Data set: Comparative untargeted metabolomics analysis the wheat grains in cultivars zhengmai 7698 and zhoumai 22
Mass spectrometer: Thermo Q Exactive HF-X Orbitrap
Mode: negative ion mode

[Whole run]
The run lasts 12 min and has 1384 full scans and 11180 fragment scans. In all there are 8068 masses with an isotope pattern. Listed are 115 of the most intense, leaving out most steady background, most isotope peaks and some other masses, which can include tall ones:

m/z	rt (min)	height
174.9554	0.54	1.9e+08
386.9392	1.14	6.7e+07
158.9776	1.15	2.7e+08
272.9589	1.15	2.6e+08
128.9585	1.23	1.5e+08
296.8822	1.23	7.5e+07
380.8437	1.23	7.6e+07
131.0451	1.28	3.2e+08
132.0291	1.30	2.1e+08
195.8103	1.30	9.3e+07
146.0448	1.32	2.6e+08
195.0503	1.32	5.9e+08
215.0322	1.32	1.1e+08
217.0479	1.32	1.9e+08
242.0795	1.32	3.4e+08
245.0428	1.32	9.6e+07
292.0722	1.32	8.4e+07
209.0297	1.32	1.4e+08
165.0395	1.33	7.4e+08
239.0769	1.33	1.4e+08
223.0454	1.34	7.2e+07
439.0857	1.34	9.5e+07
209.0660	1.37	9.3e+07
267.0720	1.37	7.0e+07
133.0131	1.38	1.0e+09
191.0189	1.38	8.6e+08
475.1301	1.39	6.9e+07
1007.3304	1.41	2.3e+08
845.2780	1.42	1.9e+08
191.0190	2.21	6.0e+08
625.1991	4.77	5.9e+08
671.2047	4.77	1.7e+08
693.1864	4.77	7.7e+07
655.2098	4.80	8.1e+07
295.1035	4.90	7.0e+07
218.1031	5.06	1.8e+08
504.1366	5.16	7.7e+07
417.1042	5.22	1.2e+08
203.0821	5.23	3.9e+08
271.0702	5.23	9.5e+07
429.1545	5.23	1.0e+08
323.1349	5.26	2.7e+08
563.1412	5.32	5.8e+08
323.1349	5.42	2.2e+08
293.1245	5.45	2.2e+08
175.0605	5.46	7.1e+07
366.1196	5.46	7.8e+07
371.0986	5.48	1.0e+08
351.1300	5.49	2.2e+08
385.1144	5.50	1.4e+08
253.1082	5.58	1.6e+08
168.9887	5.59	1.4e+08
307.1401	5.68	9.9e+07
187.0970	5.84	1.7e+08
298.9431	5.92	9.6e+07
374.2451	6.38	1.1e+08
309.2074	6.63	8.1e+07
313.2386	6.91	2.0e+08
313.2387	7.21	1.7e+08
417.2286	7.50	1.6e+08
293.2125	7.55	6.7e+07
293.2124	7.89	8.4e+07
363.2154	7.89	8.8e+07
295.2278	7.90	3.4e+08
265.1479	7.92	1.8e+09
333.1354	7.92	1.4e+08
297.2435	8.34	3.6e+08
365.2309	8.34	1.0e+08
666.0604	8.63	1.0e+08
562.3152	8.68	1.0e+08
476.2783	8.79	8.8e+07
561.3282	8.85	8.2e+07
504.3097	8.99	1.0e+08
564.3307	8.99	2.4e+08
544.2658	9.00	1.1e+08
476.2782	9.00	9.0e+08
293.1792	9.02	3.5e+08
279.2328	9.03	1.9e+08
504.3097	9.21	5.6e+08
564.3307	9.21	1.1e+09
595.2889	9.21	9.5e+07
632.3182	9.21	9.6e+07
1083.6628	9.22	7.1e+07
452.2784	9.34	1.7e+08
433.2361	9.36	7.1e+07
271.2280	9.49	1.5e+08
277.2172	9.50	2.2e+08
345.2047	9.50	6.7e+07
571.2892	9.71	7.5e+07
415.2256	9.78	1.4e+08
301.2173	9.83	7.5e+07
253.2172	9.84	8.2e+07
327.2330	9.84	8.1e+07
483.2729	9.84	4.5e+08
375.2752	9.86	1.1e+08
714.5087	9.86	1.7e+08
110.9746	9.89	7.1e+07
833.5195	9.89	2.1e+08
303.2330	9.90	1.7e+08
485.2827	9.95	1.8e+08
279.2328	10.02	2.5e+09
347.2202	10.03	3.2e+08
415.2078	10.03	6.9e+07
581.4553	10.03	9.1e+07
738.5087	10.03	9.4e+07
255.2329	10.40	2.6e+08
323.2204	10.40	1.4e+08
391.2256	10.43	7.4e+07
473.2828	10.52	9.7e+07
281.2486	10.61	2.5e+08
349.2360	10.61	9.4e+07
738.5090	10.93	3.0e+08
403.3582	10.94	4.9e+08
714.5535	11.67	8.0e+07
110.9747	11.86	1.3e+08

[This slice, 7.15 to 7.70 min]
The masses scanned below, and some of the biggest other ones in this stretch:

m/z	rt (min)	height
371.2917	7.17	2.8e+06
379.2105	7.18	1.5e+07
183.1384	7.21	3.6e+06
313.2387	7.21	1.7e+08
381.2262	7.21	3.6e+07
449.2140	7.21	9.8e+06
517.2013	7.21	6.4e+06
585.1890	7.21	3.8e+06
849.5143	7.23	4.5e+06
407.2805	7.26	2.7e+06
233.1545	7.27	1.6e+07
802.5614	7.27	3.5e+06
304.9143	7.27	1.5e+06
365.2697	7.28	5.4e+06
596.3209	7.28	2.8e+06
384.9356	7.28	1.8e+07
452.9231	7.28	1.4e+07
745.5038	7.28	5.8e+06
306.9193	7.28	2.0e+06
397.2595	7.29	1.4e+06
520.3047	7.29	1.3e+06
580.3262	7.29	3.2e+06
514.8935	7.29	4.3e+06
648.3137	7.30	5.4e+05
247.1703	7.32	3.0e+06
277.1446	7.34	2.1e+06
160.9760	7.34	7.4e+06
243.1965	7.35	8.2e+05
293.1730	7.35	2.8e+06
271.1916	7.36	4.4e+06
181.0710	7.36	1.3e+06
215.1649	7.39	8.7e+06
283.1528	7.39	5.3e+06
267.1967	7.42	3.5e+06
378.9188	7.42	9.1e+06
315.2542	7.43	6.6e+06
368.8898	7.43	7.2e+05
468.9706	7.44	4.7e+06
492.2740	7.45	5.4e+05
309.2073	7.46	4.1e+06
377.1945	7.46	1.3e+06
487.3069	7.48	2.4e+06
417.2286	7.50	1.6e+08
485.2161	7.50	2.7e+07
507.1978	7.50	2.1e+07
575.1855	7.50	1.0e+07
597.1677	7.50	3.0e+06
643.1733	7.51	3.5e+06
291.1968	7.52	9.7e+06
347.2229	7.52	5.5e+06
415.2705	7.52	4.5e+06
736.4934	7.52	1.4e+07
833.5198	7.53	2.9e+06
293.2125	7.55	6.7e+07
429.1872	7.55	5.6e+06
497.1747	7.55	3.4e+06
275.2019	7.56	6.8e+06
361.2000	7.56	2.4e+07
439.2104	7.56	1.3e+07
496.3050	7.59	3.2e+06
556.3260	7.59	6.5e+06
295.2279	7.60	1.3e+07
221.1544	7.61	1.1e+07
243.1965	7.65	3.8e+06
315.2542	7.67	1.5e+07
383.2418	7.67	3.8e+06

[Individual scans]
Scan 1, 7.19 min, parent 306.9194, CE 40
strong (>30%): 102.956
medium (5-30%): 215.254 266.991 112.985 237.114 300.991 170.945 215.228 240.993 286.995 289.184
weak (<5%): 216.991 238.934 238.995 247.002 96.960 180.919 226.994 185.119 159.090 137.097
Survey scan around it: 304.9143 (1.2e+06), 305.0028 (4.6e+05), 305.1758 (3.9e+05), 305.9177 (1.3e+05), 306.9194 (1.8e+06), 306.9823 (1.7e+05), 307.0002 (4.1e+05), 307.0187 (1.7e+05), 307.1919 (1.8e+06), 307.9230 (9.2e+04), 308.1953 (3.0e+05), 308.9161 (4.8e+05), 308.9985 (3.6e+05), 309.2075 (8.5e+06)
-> Likely inorganic or metal-containing ion. A better scan would help confirm this. The spectrum may be mixed.

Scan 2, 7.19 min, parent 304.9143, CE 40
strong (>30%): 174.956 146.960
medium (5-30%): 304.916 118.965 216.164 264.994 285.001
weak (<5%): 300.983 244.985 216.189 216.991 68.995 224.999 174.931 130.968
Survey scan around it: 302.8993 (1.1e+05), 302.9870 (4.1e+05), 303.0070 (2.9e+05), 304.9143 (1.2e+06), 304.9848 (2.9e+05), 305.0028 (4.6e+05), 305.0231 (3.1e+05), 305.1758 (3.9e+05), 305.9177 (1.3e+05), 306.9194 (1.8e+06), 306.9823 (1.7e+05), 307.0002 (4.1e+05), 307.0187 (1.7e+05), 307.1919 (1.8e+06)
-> Likely inorganic or metal-containing ion. The spectrum may be mixed.

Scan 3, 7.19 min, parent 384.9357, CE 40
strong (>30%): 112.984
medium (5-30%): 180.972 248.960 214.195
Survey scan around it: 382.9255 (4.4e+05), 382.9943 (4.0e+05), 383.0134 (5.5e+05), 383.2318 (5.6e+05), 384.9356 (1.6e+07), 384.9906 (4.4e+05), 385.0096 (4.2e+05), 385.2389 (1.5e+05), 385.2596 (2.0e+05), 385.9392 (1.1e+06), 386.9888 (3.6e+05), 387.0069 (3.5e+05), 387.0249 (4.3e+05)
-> Reads as salt cluster ion (C6O6F9Na2-).

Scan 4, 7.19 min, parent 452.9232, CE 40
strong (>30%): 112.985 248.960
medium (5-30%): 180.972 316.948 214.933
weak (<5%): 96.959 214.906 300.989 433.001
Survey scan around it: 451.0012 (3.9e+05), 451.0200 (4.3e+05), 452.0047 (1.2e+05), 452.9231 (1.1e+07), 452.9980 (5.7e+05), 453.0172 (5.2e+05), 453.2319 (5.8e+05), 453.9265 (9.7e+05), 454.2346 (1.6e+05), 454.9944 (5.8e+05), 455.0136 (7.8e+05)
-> Likely inorganic or metal-containing ion.

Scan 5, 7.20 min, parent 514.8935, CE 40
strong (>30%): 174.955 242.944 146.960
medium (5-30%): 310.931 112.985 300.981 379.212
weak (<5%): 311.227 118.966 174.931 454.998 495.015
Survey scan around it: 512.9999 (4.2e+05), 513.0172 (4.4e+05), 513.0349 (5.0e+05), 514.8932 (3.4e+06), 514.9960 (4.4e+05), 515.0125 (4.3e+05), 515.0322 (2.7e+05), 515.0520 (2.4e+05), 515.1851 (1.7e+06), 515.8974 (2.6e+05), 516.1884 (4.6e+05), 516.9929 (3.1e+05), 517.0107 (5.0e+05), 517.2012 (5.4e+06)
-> Likely inorganic or metal-containing ion. A better scan would help confirm this.

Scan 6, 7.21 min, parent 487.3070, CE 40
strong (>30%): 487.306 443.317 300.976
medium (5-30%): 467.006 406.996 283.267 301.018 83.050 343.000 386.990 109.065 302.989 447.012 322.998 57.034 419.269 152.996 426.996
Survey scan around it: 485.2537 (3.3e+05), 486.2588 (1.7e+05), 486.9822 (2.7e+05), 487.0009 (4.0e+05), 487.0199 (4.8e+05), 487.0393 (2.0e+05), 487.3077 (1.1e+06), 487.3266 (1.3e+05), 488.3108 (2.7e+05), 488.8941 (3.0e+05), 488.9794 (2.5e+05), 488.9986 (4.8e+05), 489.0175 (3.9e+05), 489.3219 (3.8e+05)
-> No annotation. The spectrum may be mixed.

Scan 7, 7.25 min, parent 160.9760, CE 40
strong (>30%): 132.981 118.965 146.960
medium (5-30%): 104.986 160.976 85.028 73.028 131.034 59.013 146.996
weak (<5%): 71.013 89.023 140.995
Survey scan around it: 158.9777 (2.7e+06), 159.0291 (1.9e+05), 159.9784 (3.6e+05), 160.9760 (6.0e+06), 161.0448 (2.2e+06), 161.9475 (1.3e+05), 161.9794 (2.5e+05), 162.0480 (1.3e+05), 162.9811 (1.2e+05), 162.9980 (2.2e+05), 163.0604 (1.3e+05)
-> Neutral losses: CO to 132.981, C2H2O to 118.965.

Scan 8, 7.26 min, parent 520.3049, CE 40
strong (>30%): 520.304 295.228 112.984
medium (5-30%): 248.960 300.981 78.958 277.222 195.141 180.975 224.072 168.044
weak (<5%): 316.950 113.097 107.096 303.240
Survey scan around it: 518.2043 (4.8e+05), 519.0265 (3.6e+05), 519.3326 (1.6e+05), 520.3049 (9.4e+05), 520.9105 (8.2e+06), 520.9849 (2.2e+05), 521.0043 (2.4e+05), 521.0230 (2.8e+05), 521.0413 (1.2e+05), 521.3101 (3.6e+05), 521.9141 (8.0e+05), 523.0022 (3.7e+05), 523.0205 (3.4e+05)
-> Ion formula probably C25H47NO8P-. Another ion of the same compound would help confirm this. The spectrum may be mixed.

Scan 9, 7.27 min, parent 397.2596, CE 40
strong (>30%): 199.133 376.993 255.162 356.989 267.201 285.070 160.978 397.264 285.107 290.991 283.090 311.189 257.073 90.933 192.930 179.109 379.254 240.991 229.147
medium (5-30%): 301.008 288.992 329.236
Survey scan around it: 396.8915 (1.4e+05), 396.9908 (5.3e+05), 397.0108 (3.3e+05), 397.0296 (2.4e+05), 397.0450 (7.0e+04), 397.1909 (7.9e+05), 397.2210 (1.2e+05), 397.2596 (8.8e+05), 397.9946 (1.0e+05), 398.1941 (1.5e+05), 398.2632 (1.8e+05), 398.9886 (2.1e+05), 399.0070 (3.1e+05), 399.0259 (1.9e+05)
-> Ion formula probably C22H37O6-. Another ion of the same compound would help confirm this. The spectrum may be mixed.

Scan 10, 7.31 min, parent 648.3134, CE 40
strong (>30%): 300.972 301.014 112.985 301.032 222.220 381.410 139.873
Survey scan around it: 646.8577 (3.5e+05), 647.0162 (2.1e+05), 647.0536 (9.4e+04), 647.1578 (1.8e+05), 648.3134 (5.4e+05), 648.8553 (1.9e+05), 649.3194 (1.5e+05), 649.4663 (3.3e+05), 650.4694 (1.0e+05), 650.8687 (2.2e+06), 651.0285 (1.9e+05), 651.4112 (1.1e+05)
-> Ion formula probably C28H52NNaO12P-. Another ion of the same compound would help confirm this.
Assigned peaks:
- 301.032 C15H9O7-
- 222.220 C13H29NNa-
- 112.985 C2H2NaO4-

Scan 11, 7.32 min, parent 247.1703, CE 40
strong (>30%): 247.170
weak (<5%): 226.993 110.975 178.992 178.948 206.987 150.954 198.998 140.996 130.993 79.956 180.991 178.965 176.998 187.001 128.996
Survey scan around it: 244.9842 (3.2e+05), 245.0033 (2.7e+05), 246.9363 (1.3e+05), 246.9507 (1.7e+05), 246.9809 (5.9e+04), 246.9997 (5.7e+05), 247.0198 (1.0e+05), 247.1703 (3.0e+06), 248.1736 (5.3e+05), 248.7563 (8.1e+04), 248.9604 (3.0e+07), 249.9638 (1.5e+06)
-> Ion formula probably C16H23O2-. Another ion of the same compound would help confirm this.

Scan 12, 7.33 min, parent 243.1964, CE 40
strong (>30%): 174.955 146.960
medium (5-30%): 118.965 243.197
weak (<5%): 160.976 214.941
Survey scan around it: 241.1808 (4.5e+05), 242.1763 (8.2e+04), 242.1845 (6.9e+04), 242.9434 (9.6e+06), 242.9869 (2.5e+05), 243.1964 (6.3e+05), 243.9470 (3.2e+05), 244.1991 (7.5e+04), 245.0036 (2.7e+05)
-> Likely inorganic or metal-containing ion. The spectrum may be mixed.

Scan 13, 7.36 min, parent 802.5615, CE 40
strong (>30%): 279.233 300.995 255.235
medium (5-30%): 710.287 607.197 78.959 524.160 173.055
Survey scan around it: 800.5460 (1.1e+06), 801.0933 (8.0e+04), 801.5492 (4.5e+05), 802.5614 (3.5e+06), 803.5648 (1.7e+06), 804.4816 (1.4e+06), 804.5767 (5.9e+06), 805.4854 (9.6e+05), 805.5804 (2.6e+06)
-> Ion formula C43H81NO10P-; adduct and structure open. A better scan would help confirm this.

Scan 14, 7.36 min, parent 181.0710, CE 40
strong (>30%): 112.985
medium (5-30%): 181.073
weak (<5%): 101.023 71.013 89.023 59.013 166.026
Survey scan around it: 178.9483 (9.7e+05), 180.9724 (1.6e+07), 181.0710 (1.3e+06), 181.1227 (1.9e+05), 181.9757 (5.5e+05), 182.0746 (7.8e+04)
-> Ion formula probably C6H13O6-. Much of the strong signal is not assigned to this ion. The spectrum may be mixed.

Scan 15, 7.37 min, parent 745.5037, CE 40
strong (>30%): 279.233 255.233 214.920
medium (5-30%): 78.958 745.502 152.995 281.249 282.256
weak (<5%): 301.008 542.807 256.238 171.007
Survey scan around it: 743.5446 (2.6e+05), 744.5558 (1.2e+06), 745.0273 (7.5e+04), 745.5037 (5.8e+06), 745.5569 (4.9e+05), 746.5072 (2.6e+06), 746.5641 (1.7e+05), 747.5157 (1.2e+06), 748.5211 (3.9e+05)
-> Ion formula C40H74O10P-; adduct and structure open. A better scan would help confirm this.

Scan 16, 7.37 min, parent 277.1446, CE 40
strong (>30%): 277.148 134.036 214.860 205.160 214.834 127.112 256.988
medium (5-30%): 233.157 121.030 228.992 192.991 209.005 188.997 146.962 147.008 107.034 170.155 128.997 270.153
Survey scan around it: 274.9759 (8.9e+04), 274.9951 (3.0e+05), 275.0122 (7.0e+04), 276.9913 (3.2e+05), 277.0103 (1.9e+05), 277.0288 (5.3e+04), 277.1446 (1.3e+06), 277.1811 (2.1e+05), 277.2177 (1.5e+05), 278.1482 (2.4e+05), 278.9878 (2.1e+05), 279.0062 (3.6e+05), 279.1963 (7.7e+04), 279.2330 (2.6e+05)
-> No confident match or formula.

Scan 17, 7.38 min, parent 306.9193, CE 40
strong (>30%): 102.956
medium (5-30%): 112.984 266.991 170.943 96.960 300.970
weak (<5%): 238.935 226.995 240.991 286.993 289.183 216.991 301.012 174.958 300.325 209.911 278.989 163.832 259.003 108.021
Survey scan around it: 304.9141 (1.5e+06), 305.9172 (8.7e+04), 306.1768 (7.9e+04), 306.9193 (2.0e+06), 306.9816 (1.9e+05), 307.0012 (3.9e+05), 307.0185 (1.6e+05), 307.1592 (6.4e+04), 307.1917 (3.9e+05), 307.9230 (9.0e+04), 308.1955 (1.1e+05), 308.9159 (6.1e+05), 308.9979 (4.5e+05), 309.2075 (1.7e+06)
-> Likely inorganic or metal-containing ion.

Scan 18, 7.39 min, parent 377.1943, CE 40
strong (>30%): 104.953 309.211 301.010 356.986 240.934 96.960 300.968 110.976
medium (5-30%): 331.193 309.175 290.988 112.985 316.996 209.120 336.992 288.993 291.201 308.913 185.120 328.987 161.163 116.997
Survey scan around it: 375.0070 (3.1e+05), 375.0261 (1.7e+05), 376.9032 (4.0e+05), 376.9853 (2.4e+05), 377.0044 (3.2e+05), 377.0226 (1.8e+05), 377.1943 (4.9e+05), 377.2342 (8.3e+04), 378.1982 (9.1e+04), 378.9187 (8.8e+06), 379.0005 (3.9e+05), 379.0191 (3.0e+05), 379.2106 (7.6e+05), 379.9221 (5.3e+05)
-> Ion formula probably C19H30NaO6-. Another ion of the same compound would help confirm this. Much of the strong signal is not assigned to this ion. The spectrum may be mixed.

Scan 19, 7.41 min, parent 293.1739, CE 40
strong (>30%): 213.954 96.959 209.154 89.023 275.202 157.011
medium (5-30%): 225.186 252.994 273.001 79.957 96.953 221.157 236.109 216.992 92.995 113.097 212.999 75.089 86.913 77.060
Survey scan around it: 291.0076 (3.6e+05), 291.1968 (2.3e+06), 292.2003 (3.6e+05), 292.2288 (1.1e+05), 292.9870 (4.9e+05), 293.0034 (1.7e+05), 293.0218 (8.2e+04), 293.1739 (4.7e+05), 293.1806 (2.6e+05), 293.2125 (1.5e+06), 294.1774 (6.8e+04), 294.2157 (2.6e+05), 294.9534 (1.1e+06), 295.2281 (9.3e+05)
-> Unknown. The spectrum may be mixed.

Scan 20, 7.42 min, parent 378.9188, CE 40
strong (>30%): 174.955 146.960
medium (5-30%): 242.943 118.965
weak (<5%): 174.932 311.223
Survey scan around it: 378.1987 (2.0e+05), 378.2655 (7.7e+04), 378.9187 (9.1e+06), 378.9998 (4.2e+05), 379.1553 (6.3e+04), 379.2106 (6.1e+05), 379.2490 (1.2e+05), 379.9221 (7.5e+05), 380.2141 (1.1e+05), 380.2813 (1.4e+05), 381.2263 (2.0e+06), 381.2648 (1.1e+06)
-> Likely inorganic or metal-containing ion.

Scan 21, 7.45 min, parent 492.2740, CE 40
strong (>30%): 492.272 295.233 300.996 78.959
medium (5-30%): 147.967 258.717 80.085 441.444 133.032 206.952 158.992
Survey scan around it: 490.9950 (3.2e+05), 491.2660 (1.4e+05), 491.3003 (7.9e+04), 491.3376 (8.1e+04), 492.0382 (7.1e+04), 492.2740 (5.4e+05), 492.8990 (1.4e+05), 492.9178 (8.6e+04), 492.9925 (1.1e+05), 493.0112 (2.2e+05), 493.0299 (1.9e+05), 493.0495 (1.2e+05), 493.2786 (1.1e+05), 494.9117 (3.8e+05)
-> Ion formula probably C23H43NO8P-. A better scan would help confirm this. The spectrum may be mixed.

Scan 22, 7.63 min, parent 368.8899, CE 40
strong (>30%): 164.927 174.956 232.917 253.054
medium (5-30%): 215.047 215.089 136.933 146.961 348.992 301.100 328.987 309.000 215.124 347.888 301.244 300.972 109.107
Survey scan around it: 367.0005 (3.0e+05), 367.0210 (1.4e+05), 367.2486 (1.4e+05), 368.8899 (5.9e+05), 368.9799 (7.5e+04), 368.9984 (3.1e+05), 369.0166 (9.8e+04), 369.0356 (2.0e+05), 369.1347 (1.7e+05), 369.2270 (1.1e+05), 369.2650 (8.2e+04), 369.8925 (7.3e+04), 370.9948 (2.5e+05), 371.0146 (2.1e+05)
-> Likely inorganic or metal-containing ion. The spectrum may be mixed.

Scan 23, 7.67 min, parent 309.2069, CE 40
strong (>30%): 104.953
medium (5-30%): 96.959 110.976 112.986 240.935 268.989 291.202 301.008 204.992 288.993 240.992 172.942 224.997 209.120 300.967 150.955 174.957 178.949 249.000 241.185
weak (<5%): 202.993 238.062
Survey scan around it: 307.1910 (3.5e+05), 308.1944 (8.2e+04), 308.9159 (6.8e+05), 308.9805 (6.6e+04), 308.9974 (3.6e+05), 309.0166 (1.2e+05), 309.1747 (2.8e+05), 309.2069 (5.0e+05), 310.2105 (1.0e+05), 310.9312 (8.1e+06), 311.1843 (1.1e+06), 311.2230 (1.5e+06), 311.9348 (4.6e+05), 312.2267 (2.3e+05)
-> Ion formula probably C18H29O4-. A better scan would help confirm this. Much of the strong signal is not assigned to this ion. The spectrum may be mixed.

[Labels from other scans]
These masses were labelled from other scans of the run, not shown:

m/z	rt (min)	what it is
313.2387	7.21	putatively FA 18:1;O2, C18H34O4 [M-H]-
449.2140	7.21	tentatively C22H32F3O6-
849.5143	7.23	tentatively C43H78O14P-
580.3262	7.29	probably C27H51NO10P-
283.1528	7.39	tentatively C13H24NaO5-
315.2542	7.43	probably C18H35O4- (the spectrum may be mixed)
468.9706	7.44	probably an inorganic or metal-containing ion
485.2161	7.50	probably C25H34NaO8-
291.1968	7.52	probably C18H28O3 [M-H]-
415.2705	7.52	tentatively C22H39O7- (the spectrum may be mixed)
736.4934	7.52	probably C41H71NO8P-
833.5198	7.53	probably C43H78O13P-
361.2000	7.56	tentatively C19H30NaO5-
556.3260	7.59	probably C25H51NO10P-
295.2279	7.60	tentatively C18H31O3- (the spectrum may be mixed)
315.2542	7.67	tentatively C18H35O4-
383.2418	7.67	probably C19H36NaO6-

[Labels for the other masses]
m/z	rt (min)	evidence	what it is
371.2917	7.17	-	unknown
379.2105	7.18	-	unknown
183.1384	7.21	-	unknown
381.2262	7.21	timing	probably [M-H+HCOONa]- of the molecule that gives 313.2387 (putatively FA 18:1;O2)
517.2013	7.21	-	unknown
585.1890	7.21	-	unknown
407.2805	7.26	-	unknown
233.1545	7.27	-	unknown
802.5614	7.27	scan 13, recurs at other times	probably C43H81NO10P- (perhaps background, or a peak's tail)
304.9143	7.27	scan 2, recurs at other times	probably an inorganic or metal-containing ion (perhaps background, or a peak's tail)
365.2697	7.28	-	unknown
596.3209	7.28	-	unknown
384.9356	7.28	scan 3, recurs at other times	probably a salt cluster ion (perhaps background, or a peak's tail)
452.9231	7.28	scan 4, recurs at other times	probably an inorganic or metal-containing ion (perhaps background, or a peak's tail)
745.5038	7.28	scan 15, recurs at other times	probably C40H74O10P- (perhaps background, or a peak's tail)
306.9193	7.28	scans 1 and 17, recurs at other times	probably an inorganic or metal-containing ion (perhaps background, or a peak's tail)
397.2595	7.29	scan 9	tentatively C22H37O6- (the spectrum may be mixed)
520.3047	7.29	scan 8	tentatively C25H47NO8P- (the spectrum may be mixed)
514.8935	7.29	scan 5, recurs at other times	probably an inorganic or metal-containing ion (perhaps background, or a peak's tail)
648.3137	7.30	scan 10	tentatively C28H52NNaO12P-
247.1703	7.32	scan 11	tentatively C16H23O2-
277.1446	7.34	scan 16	unknown
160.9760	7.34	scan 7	unknown
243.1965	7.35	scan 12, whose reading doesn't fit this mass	unknown
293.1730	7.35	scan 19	unknown
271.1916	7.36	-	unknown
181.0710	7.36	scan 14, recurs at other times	tentatively C6H13O6- (the spectrum may be mixed) (perhaps background, or a peak's tail)
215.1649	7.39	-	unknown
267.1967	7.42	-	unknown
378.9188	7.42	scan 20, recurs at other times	probably an inorganic or metal-containing ion (perhaps background, or a peak's tail)
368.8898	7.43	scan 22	probably an inorganic or metal-containing ion
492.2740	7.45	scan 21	tentatively C23H43NO8P- (the spectrum may be mixed)
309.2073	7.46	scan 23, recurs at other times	tentatively C18H29O4- (the spectrum may be mixed) (perhaps background, or a peak's tail)
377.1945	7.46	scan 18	tentatively C19H30NaO6- (the spectrum may be mixed)
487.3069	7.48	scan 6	unknown
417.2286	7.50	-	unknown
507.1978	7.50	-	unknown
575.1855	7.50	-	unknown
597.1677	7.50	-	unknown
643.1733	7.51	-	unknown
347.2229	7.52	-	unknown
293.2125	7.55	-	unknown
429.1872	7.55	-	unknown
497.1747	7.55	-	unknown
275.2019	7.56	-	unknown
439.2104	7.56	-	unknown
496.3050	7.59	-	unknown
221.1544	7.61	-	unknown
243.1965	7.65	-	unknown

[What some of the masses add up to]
- At 7.21 min, 2 masses probably come from one molecule, putatively FA 18:1;O2 (C18H34O4): 313.2387 [M-H]- and 381.2262 [M-H+HCOONa]-.